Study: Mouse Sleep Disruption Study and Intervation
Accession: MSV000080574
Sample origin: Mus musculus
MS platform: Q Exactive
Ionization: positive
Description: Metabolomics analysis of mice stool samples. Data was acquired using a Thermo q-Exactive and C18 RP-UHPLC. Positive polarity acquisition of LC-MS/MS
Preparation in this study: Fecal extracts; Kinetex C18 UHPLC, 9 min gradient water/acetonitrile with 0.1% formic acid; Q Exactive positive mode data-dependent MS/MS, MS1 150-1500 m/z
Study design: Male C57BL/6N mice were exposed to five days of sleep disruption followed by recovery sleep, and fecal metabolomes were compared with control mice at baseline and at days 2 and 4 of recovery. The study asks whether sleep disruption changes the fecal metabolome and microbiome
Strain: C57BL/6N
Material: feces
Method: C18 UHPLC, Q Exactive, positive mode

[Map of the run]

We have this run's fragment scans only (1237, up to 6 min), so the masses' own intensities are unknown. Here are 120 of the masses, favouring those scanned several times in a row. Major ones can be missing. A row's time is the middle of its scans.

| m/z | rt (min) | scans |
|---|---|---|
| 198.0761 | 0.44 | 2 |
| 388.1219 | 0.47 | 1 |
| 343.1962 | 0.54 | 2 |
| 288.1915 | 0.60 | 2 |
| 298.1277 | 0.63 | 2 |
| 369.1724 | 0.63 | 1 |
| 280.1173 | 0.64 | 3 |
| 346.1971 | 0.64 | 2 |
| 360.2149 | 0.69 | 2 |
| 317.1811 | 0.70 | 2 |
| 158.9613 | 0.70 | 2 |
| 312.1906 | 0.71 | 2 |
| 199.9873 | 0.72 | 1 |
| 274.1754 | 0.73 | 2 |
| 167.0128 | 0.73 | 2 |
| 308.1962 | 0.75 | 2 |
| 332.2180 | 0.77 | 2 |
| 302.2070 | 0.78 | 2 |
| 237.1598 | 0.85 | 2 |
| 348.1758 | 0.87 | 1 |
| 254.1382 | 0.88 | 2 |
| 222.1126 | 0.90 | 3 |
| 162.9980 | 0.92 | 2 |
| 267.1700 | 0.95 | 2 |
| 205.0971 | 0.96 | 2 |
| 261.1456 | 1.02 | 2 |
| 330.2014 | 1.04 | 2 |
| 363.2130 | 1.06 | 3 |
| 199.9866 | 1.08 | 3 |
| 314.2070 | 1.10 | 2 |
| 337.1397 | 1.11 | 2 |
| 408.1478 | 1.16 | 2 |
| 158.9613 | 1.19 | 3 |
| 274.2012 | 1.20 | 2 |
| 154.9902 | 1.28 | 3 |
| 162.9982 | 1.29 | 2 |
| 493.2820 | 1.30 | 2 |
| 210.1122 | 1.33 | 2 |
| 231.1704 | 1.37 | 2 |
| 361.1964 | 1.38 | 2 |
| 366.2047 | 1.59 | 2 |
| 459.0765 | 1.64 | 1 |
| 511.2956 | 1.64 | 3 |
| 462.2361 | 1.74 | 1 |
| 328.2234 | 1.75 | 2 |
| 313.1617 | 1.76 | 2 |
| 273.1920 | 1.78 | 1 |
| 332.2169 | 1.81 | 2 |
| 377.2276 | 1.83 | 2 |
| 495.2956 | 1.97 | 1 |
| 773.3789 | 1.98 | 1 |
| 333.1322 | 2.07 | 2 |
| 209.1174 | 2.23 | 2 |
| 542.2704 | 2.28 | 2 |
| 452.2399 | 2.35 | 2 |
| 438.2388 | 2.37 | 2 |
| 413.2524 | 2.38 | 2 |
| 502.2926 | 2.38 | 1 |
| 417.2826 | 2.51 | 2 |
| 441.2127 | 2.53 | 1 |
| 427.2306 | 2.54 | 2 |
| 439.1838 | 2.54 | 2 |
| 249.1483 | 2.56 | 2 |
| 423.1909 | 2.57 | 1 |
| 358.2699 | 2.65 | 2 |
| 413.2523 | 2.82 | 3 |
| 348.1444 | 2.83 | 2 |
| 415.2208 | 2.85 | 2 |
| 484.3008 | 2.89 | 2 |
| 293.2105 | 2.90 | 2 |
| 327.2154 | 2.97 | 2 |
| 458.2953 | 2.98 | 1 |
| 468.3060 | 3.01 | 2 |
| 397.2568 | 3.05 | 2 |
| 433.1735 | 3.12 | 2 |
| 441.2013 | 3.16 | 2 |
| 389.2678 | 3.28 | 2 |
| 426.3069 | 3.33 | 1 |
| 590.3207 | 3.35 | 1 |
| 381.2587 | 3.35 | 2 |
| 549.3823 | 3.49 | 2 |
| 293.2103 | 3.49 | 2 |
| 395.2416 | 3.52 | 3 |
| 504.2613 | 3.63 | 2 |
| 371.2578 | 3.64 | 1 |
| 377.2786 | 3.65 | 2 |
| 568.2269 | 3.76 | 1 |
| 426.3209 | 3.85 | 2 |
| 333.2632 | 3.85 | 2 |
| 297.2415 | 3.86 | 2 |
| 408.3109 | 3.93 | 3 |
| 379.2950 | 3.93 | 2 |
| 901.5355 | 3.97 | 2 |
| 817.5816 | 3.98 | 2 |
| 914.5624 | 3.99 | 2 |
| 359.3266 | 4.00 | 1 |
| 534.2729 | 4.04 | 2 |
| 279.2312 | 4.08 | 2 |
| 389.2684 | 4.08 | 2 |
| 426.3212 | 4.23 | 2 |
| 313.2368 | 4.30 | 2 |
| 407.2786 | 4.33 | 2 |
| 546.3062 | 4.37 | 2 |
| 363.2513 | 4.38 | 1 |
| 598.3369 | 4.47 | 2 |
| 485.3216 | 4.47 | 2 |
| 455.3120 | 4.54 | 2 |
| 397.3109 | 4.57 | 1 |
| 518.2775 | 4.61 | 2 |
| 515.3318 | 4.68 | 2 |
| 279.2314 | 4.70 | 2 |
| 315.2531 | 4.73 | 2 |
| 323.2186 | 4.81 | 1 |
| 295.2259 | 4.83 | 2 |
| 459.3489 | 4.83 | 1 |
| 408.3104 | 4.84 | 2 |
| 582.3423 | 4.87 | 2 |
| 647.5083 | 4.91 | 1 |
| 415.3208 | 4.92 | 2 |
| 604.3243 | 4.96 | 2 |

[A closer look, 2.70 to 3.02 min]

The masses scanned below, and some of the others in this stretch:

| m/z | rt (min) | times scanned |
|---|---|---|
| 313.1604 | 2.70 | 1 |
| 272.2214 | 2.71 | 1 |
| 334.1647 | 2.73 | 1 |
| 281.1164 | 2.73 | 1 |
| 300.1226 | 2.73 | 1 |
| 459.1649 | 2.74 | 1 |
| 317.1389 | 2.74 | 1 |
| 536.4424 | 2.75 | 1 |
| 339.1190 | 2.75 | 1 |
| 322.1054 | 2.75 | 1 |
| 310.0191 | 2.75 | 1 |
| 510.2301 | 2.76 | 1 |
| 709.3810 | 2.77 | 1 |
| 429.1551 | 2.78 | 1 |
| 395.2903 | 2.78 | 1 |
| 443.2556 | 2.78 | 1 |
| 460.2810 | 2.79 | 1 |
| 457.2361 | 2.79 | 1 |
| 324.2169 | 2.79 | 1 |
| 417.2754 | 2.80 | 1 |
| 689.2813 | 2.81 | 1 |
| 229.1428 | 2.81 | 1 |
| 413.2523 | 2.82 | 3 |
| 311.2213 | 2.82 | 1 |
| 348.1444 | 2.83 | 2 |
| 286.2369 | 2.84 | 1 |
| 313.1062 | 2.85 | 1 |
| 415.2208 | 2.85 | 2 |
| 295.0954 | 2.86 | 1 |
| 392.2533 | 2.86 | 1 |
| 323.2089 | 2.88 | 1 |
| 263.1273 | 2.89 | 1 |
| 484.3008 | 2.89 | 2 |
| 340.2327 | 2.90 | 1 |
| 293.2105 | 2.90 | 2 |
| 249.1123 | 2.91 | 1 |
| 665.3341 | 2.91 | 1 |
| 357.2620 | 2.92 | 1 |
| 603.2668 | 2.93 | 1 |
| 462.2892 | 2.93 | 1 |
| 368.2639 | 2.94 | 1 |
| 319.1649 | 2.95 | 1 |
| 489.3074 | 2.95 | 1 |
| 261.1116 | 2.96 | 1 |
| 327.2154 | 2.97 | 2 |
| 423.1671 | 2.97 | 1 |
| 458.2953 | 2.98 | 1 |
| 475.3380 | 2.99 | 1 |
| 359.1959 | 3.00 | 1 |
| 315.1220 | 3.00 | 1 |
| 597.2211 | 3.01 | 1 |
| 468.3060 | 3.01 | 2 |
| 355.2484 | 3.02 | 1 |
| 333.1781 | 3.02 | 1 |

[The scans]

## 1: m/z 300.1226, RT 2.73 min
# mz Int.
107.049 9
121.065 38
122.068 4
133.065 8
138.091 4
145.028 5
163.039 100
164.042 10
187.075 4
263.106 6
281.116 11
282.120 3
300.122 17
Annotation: Tentative: n-trans-caffeoyltyramine (C17H17NO4, [M+H]+), O=C(C=Cc1ccc(O)c(O)c1)NCCc1ccc(O)cc1, or a close isomer.
Annotated peaks:
121.065 C8H9O+
138.091 C8H12NO+
145.028 C9H5O2+
163.039 C9H7O3+
300.122 precursor

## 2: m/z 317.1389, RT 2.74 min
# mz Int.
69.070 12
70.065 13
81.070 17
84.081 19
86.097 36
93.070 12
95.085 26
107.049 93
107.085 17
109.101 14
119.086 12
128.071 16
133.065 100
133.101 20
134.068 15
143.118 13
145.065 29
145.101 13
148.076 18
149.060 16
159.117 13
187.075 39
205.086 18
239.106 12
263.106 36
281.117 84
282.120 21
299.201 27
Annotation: Mass differences fit 2 H2O to 281.117. Small ions: 159.117 C12H15+, 145.101 C11H13+, 133.101 C10H13+, 119.086 C9H11+, 109.101 C8H13+, 107.085 C8H11+, 95.085 C7H11+, 93.070 C7H9+, 86.097 C5H12N+, 84.081 C5H10N+, 81.070 C6H9+, 70.065 C4H8N+, 69.070 C5H9+. Commonly read as 86.097 (leucine or isoleucine immonium), 84.081 (lysine or pipecolate immonium), though other structures fit. No confident formula. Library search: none.

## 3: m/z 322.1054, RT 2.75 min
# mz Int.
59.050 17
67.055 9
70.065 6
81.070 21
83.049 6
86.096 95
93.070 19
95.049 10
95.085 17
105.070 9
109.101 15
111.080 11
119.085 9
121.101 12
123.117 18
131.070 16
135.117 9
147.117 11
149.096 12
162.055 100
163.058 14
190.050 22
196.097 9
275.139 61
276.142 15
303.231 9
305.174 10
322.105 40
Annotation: Elutes with scan 1, and the two masses fit one molecule, C17H17NO4, as [M+H]+ there and [M+Na]+ here. Tentatively n-trans-caffeoyltyramine, O=C(C=Cc1ccc(O)c(O)c1)NCCc1ccc(O)cc1 (C17H17NO4, [M+Na]+). This ion alone may not settle the call. (p = 0.54).
Annotated peaks:
59.050 C3H7O+
67.055 C5H7+
70.065 C4H8N+
81.070 C6H9+
83.049 C5H7O+
86.096 C5H12N+
93.070 C7H9+
95.049 C6H7O+
95.085 C7H11+
105.070 C8H9+
109.101 C8H13+
111.080 C7H11O+
119.085 C9H11+
121.101 C9H13+
131.070 C6H11O3+
147.117 C11H15+
149.096 C10H13O+
162.055 C9H8NO2+
190.050 C10H8NO3+
196.097 C10H14NO3+
322.105 precursor

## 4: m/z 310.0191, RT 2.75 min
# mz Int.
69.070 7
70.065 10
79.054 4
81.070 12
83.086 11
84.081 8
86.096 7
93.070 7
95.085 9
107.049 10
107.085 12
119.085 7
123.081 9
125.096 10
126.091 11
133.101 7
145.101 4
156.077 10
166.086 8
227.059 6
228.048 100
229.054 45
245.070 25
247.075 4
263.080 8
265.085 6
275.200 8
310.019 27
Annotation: Small ions: 107.085 C8H11+, 95.085 C7H11+, 93.070 C7H9+, 86.096 C5H12N+, 84.081 C5H10N+, 83.086 C6H11+, 81.070 C6H9+, 70.065 C4H8N+, 69.070 C5H9+. No confident formula. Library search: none.

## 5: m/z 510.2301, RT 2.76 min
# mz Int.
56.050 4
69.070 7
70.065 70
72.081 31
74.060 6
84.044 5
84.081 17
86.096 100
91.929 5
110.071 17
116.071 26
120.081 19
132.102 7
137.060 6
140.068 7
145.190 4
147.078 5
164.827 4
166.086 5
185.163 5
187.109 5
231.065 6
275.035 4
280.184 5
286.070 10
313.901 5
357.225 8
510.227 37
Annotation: Small ions: 120.081 C8H10N+, 116.071 C5H10NO2+, 86.096 C5H12N+, 84.081 C5H10N+, 84.044 C4H6NO+, 74.060 C3H8NO+, 72.081 C4H10N+, 70.065 C4H8N+, 69.070 C5H9+. Commonly read as 120.081 (phenylalanine immonium), 86.096 (leucine or isoleucine immonium), 84.081 (lysine or pipecolate immonium), though other structures fit. Ranked ion formulas (unconfirmed): C23H37NNaO10+, score 0.12. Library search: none.

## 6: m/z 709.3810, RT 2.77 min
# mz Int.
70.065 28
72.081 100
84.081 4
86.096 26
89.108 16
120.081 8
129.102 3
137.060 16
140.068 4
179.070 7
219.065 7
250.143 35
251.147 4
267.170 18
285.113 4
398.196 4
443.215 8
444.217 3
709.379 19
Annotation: Small ions: 120.081 C8H10N+, 89.108 C4H13N2+, 86.096 C5H12N+, 72.081 C4H10N+, 70.065 C4H8N+. Commonly read as 86.096 (leucine or isoleucine immonium), 70.065 (proline immonium), though other structures fit. No confident formula. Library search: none.

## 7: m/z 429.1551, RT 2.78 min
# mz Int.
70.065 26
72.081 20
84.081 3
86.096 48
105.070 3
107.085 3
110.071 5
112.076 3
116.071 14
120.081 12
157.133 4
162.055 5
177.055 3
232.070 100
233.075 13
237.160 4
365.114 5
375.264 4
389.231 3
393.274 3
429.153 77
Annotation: Small ions: 120.081 C8H10N+, 116.071 C5H10NO2+, 86.096 C5H12N+, 72.081 C4H10N+, 70.065 C4H8N+. Commonly read as 86.096 (leucine or isoleucine immonium), 70.065 (proline immonium), though other structures fit. Ranked ion formulas (unconfirmed): C24H21N4O4+, score 0.11. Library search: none.

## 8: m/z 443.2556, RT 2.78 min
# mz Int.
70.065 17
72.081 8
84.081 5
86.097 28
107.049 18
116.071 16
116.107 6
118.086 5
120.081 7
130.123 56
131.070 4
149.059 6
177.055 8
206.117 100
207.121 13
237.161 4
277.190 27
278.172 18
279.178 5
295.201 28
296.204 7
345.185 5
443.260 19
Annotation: Best ion formula, uncertain: C25H35N2O5+. A better scan would help confirm this. (p = 0.73).
Annotated peaks:
70.065 C4H8N+
72.081 C4H10N+
84.081 C5H10N+
86.097 C5H12N+
107.049 C7H7O+
116.071 C5H10NO2+
116.107 C6H14NO+
118.086 C5H12NO2+
120.081 C8H10N+
130.123 C7H16NO+
149.059 C9H9O2+
177.055 C10H9O3+
206.117 C12H16NO2+
277.190 C16H25N2O2+
295.201 C16H27N2O3+
345.185 C24H25O2+
Chance of each structure for C25H34N2O5 [M+H]+:
O=C(CCc1ccc(O)cc1)NCCCN(CCCCO)C(=O)CCc1ccc(O)cc1 (in silico) (11%)
something else (89%)

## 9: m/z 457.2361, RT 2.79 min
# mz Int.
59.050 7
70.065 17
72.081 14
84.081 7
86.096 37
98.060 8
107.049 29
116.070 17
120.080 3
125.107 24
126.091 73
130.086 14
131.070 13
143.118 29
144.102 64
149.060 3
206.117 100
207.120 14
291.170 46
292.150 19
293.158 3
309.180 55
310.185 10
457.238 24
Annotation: Best ion formula, uncertain: C25H33N2O6+. (p = 0.50).
Annotated peaks:
59.050 C3H7O+
70.065 C4H8N+
72.081 C4H10N+
84.081 C5H10N+
86.096 C5H12N+
98.060 C5H8NO+
107.049 C7H7O+
116.070 C5H10NO2+
125.107 C7H13N2+
126.091 C7H12NO+
130.086 C6H12NO2+
131.070 C6H11O3+
143.118 C7H15N2O+
144.102 C7H14NO2+
206.117 C12H16NO2+
291.170 C16H23N2O3+
309.180 C16H25N2O4+
457.238 precursor
Chance of each structure for C25H32N2O6 [M+H]+:
O=C(O)CCCN(CCCNC(=O)CCc1ccc(O)cc1)C(=O)CCc1ccc(O)cc1 (in silico) (12%)
something else (88%)

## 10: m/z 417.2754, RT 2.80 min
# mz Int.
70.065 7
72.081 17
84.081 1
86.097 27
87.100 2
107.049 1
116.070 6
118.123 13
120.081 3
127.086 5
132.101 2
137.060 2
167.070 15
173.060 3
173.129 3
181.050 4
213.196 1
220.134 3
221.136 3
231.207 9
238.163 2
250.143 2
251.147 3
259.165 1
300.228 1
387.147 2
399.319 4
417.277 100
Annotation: Small ions: 120.081 C8H10N+, 118.123 C6H16NO+, 116.070 C5H10NO2+, 86.097 C5H12N+, 72.081 C4H10N+, 70.065 C4H8N+. Commonly read as 86.097 (leucine or isoleucine immonium), 70.065 (proline immonium), though other structures fit. Ranked ion formulas (unconfirmed): C24H37N2O4+, score 0.22. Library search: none.

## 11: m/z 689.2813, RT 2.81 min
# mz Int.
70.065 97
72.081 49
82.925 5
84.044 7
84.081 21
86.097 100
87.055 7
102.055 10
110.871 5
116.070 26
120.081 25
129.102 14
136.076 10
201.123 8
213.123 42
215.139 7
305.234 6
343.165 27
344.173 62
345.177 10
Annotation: Small ions: 136.076 C8H10NO+, 120.081 C8H10N+, 116.070 C5H10NO2+, 102.055 C4H8NO2+, 87.055 C3H7N2O+, 86.097 C5H12N+, 84.081 C5H10N+, 84.044 C4H6NO+, 72.081 C4H10N+, 70.065 C4H8N+. Commonly read as 120.081 (phenylalanine immonium), 86.097 (leucine or isoleucine immonium), 84.081 (lysine or pipecolate immonium), though other structures fit. No confident formula. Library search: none.

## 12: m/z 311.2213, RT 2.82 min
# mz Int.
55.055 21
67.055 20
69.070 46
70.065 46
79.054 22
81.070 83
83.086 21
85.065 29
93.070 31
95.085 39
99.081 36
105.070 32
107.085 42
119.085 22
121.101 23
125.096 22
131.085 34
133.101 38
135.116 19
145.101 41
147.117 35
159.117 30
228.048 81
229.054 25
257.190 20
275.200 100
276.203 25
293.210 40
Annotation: Mass differences fit H2O to 293.210, 2 H2O to 275.200, 3 H2O to 257.190. Small ions: 147.117 C11H15+, 135.116 C10H15+, 133.101 C10H13+, 121.101 C9H13+, 119.085 C9H11+, 107.085 C8H11+, 105.070 C8H9+, 99.081 C6H11O+, 95.085 C7H11+, 93.070 C7H9+, 85.065 C5H9O+, 83.086 C6H11+, 81.070 C6H9+, 79.054 C6H7+, 70.065 C4H8N+, 69.070 C5H9+, 67.055 C5H7+, 55.055 C4H7+. Commonly read as 70.065 (proline immonium), though other structures fit. No confident formula. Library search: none.

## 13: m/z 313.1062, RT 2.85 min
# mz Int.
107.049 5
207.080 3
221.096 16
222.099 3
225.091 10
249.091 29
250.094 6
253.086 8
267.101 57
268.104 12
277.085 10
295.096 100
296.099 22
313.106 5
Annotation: Likely formula C18H16O5 ([M+H]+, ion C18H17O5+). (p = 0.89).
Annotated peaks:
107.049 C7H7O+
221.096 C16H13O+ (loss of C2H4O4)
225.091 C15H13O2+ (loss of C3H4O3)
249.091 C17H13O2+ (loss of CH2O2 + H2O)
253.086 C16H13O3+ (loss of C2H4O2)
267.101 C17H15O3+ (loss of CH2O2)
277.085 C18H13O3+ (loss of 2 H2O)
295.096 C18H15O4+ (loss of H2O)
313.106 precursor

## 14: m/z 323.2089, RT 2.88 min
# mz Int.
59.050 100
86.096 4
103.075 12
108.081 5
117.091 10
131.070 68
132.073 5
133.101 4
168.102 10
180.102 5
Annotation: Small ions: 108.081 C7H10N+, 59.050 C3H7O+. No confident formula. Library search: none.

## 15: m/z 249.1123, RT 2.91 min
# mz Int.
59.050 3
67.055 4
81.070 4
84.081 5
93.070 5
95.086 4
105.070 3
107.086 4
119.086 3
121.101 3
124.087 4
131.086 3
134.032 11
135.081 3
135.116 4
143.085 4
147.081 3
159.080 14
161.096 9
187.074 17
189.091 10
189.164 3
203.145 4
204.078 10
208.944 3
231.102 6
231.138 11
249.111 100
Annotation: Mass differences fit H2O to 231.102, C2H4O2 to 189.091. Small ions: 143.085 C11H11+, 135.116 C10H15+, 135.081 C9H11O+, 131.086 C10H11+, 121.101 C9H13+, 119.086 C9H11+, 107.086 C8H11+, 105.070 C8H9+, 95.086 C7H11+, 93.070 C7H9+, 84.081 C5H10N+, 81.070 C6H9+, 67.055 C5H7+, 59.050 C3H7O+. Commonly read as 84.081 (lysine or pipecolate immonium), though other structures fit. No confident formula. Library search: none.

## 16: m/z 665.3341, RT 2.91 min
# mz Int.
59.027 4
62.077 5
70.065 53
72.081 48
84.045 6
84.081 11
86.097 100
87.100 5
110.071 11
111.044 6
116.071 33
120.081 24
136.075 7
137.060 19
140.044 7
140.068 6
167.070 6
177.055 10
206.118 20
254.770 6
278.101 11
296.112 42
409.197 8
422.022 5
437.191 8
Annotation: Small ions: 120.081 C8H10N+, 116.071 C5H10NO2+, 86.097 C5H12N+, 84.081 C5H10N+, 84.045 C4H6NO+, 72.081 C4H10N+, 70.065 C4H8N+. Commonly read as 120.081 (phenylalanine immonium), 86.097 (leucine or isoleucine immonium), 70.065 (proline immonium), though other structures fit. No confident formula. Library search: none.

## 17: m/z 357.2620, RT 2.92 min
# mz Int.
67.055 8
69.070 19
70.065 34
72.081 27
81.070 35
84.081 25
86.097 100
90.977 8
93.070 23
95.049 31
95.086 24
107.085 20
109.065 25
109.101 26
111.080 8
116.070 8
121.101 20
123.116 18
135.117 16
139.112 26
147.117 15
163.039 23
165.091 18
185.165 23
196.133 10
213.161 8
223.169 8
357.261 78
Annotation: Small ions: 147.117 C11H15+, 135.117 C10H15+, 123.116 C9H15+, 121.101 C9H13+, 116.070 C5H10NO2+, 109.101 C8H13+, 107.085 C8H11+, 95.086 C7H11+, 95.049 C6H7O+, 93.070 C7H9+, 86.097 C5H12N+, 84.081 C5H10N+, 81.070 C6H9+, 72.081 C4H10N+, 70.065 C4H8N+, 69.070 C5H9+, 67.055 C5H7+. Commonly read as 86.097 (leucine or isoleucine immonium), 84.081 (lysine or pipecolate immonium), 70.065 (proline immonium), though other structures fit. No confident formula. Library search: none.

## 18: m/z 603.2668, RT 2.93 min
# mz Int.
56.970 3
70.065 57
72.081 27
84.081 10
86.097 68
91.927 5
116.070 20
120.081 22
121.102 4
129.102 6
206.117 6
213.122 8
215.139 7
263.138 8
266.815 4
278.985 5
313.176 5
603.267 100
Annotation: Small ions: 121.102 C9H13+, 120.081 C8H10N+, 116.070 C5H10NO2+, 86.097 C5H12N+, 84.081 C5H10N+, 72.081 C4H10N+, 70.065 C4H8N+. Commonly read as 120.081 (phenylalanine immonium), 86.097 (leucine or isoleucine immonium), 84.081 (lysine or pipecolate immonium), though other structures fit. No confident formula. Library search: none.

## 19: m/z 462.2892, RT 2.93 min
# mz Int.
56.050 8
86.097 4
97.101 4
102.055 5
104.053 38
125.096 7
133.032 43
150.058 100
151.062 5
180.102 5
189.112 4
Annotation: Best ion formula, uncertain: C23H44NO6S+. (p = 0.72).
Annotated peaks:
56.050 C3H6N+
86.097 C5H12N+
97.101 C7H13+
102.055 C4H8NO2+
104.053 C4H10NS+
125.096 C8H13O+
133.032 C5H9O2S+
150.058 C5H12NO2S+
180.102 C10H14NO2+

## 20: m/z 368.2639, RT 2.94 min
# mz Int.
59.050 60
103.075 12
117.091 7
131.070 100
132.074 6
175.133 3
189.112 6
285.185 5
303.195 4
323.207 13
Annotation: Likely formula C17H34O7 ([M+NH4]+, ion C17H38NO7+). A better scan would help confirm this. (p = 0.89).
Annotated peaks:
59.050 C3H7O+
103.075 C5H11O2+
117.091 C6H13O2+
131.070 C6H11O3+
189.112 C9H17O4+
323.207 C15H31O7+ (loss of C2H7N)

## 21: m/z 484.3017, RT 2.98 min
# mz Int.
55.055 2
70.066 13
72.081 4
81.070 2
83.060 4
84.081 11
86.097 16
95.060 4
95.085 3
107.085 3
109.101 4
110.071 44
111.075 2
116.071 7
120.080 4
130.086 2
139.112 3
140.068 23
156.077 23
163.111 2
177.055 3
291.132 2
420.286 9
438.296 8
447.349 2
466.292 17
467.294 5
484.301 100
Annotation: Best ion formula, uncertain: C24H42N3O7+. This ion alone may not settle the call. (p = 0.56).
Annotated peaks:
55.055 C4H7+
70.066 C4H8N+
72.081 C4H10N+
81.070 C6H9+
83.060 C4H7N2+
84.081 C5H10N+
86.097 C5H12N+
95.060 C5H7N2+
95.085 C7H11+
107.085 C8H11+
109.101 C8H13+
110.071 C5H8N3+
116.071 C5H10NO2+
120.080 C8H10N+
130.086 C6H12NO2+
139.112 C9H15O+
156.077 C6H10N3O2+
163.111 C11H15O+
177.055 C10H9O3+
420.286 C23H38N3O4+ (loss of CH2O2 + H2O)
438.296 C23H40N3O5+ (loss of CH2O2)
466.292 C24H40N3O6+ (loss of H2O)
484.301 precursor

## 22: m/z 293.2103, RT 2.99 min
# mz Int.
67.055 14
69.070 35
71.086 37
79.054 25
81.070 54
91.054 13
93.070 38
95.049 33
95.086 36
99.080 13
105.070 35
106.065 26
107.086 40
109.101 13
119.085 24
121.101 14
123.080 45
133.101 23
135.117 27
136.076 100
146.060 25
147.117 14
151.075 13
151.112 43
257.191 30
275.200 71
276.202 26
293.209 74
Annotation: Mass differences fit H2O to 275.200. Small ions: 151.112 C10H15O+, 147.117 C11H15+, 135.117 C10H15+, 133.101 C10H13+, 121.101 C9H13+, 119.085 C9H11+, 109.101 C8H13+, 107.086 C8H11+, 105.070 C8H9+, 95.086 C7H11+, 93.070 C7H9+, 91.054 C7H7+, 81.070 C6H9+, 79.054 C6H7+, 71.086 C5H11+, 69.070 C5H9+, 67.055 C5H7+. No confident formula. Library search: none.

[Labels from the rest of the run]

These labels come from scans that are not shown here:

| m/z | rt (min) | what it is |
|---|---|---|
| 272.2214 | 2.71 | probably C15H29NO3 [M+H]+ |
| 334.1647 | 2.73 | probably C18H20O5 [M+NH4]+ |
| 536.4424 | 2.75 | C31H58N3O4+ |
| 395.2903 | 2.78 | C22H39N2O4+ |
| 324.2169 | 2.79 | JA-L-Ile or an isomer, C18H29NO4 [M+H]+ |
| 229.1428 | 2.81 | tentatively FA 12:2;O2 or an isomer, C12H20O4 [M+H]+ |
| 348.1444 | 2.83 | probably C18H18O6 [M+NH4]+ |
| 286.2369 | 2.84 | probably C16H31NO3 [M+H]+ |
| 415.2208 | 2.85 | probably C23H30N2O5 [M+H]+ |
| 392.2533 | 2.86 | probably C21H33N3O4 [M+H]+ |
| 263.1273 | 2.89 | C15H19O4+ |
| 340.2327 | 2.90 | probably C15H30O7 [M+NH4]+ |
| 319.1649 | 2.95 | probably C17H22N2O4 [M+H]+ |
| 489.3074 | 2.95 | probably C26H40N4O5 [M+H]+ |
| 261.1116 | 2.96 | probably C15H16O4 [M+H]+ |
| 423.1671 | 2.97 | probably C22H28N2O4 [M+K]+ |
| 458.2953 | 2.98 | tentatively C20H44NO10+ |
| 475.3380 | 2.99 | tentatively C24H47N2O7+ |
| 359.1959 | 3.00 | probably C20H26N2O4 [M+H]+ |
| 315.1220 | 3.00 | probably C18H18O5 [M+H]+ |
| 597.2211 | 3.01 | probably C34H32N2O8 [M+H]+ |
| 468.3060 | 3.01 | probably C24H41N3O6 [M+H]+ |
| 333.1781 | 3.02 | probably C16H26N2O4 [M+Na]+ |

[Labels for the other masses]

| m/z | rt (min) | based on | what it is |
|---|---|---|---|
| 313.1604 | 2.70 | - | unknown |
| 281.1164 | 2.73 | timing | probably [M+H-2H2O]+ of the molecule that gives 334.1647 (C18H20O5) |
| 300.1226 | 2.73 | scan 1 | tentatively n-trans-caffeoyltyramine or an isomer, C17H17NO4 [M+H]+ |
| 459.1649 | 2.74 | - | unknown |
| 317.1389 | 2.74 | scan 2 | unknown |
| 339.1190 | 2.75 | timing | probably [M+Na]+ of the molecule that gives 334.1647 (C18H20O5) |
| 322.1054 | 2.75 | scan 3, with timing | probably [M+Na]+ of the molecule that gives 300.1226 (tentatively n-trans-caffeoyltyramine or an isomer) |
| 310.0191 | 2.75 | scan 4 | unknown |
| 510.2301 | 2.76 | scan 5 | unknown |
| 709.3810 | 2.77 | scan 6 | unknown |
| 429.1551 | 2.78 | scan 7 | unknown |
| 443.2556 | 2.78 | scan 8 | tentatively C25H35N2O5+ |
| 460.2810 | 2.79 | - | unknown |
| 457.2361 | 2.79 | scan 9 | tentatively C25H33N2O6+ |
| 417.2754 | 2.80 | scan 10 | unknown |
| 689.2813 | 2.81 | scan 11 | unknown |
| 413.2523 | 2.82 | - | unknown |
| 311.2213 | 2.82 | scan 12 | unknown |
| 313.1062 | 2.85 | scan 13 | probably C18H16O5 [M+H]+ |
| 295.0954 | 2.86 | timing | probably [M+H-H2O]+ of the molecule that gives 313.1062 (C18H16O5) |
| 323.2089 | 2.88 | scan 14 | unknown |
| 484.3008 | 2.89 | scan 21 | tentatively C24H42N3O7+ |
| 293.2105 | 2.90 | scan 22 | unknown |
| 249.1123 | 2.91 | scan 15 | unknown |
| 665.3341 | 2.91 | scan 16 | unknown |
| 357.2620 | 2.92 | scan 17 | unknown |
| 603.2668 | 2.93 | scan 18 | unknown |
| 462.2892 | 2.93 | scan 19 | tentatively C23H44NO6S+ |
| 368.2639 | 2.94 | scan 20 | probably C17H34O7 [M+NH4]+ |
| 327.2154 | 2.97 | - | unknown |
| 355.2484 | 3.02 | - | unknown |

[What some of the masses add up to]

- At 2.73 min, 3 masses probably come from one molecule, C18H20O5: 334.1647 [M+NH4]+, 339.1190 [M+Na]+ and 281.1164 [M+H-2H2O]+.
- At 2.73 min, 2 masses probably come from one molecule, tentatively n-trans-caffeoyltyramine or an isomer (C17H17NO4): 300.1226 [M+H]+ and 322.1054 [M+Na]+.
- At 2.85 min, 2 masses probably come from one molecule, C18H16O5: 313.1062 [M+H]+ and 295.0954 [M+H-H2O]+.